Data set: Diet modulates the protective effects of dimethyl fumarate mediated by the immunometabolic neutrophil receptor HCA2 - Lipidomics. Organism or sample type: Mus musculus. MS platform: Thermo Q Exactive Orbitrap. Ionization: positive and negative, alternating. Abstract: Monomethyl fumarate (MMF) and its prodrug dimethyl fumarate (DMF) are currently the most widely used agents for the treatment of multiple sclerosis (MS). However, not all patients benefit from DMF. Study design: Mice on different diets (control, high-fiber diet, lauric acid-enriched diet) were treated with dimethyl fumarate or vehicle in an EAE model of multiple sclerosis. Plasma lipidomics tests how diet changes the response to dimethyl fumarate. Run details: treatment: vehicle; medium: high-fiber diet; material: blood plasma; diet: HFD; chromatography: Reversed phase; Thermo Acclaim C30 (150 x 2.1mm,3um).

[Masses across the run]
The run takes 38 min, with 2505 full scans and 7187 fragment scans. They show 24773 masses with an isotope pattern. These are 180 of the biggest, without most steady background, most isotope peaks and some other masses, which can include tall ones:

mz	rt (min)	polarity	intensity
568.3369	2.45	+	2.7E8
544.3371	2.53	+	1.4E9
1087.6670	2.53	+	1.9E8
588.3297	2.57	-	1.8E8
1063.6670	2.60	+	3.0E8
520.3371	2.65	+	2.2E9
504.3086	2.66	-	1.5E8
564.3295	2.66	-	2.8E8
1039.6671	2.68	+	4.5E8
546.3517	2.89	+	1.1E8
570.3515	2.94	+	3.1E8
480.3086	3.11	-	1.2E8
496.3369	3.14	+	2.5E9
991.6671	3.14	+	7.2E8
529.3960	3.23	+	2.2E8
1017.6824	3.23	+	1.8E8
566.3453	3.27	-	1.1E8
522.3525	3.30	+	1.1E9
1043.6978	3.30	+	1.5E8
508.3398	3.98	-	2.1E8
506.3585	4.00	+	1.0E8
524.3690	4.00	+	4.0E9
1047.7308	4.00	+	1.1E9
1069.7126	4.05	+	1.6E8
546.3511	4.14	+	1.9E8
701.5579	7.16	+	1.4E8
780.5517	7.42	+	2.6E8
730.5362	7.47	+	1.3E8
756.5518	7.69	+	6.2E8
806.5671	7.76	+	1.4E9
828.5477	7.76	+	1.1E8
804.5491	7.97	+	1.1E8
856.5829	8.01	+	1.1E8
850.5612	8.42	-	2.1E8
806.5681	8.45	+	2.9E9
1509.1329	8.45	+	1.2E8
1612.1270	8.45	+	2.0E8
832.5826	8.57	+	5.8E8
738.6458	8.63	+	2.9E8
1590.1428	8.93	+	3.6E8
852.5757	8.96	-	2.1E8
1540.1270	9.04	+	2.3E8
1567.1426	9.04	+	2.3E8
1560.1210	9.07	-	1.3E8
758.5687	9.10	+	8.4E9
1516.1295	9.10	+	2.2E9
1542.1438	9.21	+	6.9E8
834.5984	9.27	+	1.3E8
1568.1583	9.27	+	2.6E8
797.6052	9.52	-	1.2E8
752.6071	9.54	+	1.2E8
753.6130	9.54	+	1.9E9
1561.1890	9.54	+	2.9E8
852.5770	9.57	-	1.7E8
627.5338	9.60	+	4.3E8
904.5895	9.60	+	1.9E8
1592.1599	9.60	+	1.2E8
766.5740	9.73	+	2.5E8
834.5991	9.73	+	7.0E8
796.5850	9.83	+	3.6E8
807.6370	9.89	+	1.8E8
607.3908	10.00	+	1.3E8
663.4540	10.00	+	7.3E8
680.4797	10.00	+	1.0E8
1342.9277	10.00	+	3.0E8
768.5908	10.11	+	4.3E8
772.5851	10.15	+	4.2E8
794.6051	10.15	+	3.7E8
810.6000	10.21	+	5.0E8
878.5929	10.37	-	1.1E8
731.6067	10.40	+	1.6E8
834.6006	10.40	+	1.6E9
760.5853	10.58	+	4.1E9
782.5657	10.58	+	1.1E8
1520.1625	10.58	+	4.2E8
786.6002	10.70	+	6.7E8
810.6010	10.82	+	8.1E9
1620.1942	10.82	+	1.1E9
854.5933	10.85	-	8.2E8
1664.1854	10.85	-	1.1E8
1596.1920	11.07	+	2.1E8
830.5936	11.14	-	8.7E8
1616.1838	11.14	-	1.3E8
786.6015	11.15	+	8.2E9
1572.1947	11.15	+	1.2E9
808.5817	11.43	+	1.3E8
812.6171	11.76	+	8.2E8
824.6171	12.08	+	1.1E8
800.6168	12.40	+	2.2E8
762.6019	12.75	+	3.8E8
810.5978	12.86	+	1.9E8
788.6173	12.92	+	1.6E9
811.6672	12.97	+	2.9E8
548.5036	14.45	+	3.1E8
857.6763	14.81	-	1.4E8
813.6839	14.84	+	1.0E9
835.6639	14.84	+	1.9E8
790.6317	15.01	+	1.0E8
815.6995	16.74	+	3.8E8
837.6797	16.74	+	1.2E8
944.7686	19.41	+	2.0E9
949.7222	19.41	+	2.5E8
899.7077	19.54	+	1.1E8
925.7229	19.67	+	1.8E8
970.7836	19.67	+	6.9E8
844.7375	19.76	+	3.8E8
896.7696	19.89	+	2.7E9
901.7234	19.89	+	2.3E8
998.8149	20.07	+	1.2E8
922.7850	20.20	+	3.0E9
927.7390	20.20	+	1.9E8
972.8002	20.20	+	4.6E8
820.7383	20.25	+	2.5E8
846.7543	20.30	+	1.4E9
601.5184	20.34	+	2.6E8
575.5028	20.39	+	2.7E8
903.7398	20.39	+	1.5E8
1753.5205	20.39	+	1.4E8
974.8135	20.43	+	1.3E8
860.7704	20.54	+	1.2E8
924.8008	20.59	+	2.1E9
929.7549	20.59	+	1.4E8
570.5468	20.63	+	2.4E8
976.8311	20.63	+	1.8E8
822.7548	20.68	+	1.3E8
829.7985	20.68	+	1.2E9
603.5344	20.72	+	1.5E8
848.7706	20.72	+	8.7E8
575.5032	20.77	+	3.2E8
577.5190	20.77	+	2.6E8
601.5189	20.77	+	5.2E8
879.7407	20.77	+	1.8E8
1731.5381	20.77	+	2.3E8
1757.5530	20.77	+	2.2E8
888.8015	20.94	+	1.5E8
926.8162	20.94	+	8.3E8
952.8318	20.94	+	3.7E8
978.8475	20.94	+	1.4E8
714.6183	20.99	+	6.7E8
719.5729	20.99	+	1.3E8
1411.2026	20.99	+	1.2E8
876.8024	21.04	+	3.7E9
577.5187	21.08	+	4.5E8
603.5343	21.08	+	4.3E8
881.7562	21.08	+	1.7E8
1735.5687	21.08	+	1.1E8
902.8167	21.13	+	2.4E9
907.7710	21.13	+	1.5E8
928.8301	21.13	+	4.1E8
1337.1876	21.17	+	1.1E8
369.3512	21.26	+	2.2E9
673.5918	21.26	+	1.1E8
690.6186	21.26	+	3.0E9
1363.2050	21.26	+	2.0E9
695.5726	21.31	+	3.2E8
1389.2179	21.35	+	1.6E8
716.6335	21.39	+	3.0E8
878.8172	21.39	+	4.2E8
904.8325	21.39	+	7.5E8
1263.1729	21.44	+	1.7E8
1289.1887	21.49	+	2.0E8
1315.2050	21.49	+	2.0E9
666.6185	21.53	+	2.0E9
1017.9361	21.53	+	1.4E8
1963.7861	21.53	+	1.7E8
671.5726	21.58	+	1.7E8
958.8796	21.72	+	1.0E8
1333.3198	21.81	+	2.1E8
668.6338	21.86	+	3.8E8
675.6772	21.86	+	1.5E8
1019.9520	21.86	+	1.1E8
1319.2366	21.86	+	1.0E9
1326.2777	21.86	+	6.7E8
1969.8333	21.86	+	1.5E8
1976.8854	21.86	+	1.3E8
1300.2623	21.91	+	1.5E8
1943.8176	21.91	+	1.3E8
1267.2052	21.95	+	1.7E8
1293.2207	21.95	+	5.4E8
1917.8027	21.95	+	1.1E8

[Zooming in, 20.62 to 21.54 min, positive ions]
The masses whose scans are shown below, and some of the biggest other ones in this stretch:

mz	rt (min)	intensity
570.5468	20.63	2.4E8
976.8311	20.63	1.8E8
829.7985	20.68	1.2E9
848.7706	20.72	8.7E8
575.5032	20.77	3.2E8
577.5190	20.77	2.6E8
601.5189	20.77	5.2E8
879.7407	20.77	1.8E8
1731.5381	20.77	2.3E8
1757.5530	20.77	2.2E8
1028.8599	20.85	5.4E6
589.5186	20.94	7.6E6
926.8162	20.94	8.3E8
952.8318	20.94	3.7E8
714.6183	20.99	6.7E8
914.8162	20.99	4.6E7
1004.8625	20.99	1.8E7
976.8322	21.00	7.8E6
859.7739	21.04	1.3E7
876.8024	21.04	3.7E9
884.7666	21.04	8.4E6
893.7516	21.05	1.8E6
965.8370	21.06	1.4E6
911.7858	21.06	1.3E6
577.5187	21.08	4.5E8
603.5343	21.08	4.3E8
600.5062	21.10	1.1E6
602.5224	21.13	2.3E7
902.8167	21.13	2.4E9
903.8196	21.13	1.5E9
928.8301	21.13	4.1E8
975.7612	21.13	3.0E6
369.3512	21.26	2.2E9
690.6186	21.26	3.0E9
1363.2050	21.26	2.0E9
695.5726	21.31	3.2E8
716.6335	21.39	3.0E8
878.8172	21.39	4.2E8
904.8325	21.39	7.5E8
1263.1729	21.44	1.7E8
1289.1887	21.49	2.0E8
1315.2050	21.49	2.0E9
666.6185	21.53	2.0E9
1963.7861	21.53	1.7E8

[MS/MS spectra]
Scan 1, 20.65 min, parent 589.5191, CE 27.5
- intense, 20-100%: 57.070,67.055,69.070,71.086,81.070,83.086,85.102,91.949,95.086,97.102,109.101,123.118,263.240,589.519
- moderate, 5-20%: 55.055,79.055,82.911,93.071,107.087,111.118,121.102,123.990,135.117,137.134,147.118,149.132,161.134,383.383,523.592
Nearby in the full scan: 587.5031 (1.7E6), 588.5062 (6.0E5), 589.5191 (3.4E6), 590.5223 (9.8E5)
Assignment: Likely formula C38H70O5 ([M+H-H2O]+, ion C38H69O4+).

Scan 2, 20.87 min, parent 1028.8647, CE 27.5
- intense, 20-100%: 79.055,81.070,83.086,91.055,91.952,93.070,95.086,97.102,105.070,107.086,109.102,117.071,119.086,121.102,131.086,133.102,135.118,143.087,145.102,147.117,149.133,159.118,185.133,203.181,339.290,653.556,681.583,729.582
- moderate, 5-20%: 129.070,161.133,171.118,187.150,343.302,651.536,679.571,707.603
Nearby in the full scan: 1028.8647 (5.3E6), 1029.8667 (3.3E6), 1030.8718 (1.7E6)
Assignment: Assigned ions: 95.086 C7H11+, 91.055 C7H7+, 81.070 C6H9+. Ion formula C67H114NO6+; adduct and structure open. Likely class: Glycerolipids.

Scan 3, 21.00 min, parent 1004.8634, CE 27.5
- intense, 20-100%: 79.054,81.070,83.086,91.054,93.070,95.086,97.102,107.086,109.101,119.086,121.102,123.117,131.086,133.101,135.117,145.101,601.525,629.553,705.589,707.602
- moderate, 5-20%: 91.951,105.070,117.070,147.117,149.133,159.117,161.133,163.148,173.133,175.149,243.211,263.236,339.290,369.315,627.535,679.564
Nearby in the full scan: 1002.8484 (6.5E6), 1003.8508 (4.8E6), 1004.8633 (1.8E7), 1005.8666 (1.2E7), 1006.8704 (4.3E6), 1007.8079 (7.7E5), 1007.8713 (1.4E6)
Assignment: Fragments: 629.553 C41H73O4+, 121.102 C9H13+, 109.101 C8H13+, 95.086 C7H11+, 93.070 C7H9+, 81.070 C6H9+. Ion formula C65H114NO6+; adduct and structure open. Likely class: Glycerolipids.

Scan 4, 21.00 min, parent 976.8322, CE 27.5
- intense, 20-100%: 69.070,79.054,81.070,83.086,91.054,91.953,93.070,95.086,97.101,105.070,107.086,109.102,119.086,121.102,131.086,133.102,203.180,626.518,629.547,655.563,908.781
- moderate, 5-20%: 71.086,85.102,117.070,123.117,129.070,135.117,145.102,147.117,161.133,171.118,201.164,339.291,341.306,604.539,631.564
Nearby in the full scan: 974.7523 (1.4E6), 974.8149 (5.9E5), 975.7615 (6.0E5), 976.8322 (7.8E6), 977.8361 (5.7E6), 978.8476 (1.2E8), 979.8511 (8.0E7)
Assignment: Assigned product ions: 203.180 C15H23+, 121.102 C9H13+, 109.102 C8H13+, 95.086 C7H11+, 91.054 C7H7+, 81.070 C6H9+. Ion formula C63H110NO6+; adduct and structure open. Likely class: Glycerolipids.

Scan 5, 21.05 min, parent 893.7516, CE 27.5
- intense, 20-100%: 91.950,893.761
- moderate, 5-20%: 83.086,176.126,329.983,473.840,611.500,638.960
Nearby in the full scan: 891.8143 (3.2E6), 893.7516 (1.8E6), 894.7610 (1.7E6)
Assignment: Best ion formula, uncertain: C56H102NaO6+. Another ion of the same compound would help confirm this.

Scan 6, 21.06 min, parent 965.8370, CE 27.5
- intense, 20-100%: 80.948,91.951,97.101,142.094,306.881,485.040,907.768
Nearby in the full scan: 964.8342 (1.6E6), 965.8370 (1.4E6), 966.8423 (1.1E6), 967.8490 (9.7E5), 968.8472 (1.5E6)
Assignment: Best ion formula, uncertain: C62H110NO6+. The selected precursor is its M+1 isotope peak.

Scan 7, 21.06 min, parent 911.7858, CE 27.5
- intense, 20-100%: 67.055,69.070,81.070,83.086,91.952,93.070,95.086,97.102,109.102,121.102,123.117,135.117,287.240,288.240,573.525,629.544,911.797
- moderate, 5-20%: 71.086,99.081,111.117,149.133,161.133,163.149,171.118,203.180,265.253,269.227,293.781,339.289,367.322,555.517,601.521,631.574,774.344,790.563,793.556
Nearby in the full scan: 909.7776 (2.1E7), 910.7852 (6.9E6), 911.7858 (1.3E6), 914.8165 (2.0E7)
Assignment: Small ions: 109.102 C8H13+, 97.102 C7H13+, 95.086 C7H11+, 83.086 C6H11+, 81.070 C6H9+. No confident formula. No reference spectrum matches.

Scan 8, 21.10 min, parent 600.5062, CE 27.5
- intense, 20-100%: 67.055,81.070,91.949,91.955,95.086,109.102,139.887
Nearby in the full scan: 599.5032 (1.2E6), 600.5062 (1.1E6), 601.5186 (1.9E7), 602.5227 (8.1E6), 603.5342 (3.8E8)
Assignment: Best ion formula, uncertain: C39H67O4+. The selected precursor is its M+1 isotope peak.

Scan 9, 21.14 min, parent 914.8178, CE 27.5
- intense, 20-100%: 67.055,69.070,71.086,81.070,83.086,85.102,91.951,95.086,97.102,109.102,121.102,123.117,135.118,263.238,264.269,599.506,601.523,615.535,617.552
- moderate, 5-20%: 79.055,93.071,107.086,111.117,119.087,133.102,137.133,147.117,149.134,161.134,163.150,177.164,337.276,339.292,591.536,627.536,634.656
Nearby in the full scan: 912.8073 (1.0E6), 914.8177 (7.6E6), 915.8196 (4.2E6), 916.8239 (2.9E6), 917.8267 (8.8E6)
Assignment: Ion formula C58H108NO6+; adduct and structure open.

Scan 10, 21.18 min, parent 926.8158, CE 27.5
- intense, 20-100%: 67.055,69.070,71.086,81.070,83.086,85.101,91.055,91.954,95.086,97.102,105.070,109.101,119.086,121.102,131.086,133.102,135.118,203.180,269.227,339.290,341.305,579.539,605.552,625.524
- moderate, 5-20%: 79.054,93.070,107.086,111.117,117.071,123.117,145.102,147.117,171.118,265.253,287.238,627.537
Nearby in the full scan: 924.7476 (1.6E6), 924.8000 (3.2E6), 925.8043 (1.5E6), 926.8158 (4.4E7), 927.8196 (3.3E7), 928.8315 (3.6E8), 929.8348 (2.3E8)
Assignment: Fragment formulas: 605.552 C39H73O4+, 203.180 C15H23+, 109.101 C8H13+, 95.086 C7H11+, 83.086 C6H11+, 81.070 C6H9+. Ion formula C59H108NO6+; adduct and structure open. Likely class: Glycerolipids.

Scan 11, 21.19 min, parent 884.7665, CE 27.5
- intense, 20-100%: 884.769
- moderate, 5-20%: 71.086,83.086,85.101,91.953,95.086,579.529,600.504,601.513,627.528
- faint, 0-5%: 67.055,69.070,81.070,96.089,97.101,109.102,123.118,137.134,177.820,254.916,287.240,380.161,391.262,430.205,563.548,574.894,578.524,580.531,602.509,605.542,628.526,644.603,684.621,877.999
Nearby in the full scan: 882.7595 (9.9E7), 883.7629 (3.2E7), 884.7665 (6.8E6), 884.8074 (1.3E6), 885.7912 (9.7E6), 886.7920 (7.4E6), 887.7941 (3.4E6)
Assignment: Ion formula C54H103NNaO6+; adduct and structure open. Another ion of the same compound would help confirm this.

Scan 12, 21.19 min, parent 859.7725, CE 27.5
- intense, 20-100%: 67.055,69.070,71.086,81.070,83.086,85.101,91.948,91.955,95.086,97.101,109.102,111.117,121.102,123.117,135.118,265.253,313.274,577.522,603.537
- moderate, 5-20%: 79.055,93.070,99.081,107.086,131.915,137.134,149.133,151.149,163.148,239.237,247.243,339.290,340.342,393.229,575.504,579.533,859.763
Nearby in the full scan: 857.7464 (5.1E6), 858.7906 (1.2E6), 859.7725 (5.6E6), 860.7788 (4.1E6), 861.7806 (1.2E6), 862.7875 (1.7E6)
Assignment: Peaks explained: 577.522 C37H69O4+, 95.086 C7H11+. Likely formula C55H102O6 ([M+H]+, ion C55H103O6+).

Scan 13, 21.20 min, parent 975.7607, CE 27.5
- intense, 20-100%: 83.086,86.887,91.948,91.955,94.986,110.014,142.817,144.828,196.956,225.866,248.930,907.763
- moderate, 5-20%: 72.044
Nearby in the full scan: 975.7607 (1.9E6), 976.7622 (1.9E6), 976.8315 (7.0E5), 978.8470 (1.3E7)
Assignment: Small ions: 83.086 C6H11+, 72.044 C3H6NO+. No confident formula. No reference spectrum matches.

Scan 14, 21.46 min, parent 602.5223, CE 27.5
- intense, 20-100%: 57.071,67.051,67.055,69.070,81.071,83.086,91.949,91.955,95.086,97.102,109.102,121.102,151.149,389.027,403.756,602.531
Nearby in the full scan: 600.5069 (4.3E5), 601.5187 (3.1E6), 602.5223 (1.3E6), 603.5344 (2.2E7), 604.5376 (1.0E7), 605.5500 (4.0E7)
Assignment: Best ion formula, uncertain: C39H69O4+.

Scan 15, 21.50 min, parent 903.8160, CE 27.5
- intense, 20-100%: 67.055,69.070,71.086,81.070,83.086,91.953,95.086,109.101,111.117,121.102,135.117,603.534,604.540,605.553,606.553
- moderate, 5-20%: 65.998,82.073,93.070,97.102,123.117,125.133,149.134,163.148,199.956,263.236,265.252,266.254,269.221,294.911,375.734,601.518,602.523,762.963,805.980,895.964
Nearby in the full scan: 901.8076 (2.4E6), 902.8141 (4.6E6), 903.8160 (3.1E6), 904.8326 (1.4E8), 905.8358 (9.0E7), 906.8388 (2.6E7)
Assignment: Best ion formula, uncertain: C57H108NO6+.

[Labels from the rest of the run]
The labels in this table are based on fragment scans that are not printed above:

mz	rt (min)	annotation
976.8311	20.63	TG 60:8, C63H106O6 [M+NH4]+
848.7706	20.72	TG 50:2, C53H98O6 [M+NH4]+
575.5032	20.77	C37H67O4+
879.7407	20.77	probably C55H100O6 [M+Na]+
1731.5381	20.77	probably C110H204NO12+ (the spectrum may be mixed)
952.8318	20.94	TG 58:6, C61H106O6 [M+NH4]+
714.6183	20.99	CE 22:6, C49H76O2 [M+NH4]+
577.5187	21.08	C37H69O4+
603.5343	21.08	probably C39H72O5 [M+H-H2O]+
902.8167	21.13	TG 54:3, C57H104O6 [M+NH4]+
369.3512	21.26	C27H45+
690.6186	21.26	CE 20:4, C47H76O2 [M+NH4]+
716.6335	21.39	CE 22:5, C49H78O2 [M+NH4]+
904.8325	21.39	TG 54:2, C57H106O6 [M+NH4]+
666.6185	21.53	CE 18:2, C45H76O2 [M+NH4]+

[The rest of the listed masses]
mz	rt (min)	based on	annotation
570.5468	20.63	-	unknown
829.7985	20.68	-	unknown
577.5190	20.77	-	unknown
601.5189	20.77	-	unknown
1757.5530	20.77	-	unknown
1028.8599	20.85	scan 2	C67H114NO6+
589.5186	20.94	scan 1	probably C38H70O5 [M+H-H2O]+
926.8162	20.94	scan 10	C59H108NO6+
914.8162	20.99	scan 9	C58H108NO6+
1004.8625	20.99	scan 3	C65H114NO6+
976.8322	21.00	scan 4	C63H110NO6+
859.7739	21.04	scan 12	probably C55H102O6 [M+H]+
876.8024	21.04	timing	probably [M+NH4]+ of the molecule that gives 859.7739 (C55H102O6)
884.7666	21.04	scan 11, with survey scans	probably an isotope peak of 881.7562, and not the ion that its scan alone suggests
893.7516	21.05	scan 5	tentatively C56H102NaO6+
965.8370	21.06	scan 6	perhaps an isotope peak of C62H110NO6+
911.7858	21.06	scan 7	unknown
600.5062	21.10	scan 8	perhaps an isotope peak of C39H67O4+
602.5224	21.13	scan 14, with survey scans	probably an isotope peak of 601.5187
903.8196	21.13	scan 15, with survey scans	probably an isotope peak of 902.8167
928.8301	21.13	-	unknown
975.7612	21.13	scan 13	unknown
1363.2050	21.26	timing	probably [2M+NH4]+ of the molecule that gives 690.6186 (CE 20:4)
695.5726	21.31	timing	probably [M+Na]+ of the molecule that gives 690.6186 (CE 20:4)
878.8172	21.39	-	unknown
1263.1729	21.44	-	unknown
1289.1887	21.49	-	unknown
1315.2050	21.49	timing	probably [2M+NH4]+ of the molecule that gives 666.6185 (CE 18:2)
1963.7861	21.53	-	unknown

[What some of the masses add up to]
- At 21.04 min, 2 masses probably come from one molecule, C55H102O6: 859.7739 [M+H]+ and 876.8024 [M+NH4]+.
- At 21.26 min, 3 masses probably come from one molecule, CE 20:4 (C47H76O2): 690.6186 [M+NH4]+, 695.5726 [M+Na]+ and 1363.2050 [2M+NH4]+.
- At 21.53 min, 2 masses probably come from one molecule, CE 18:2 (C45H76O2): 666.6185 [M+NH4]+ and 1315.2050 [2M+NH4]+.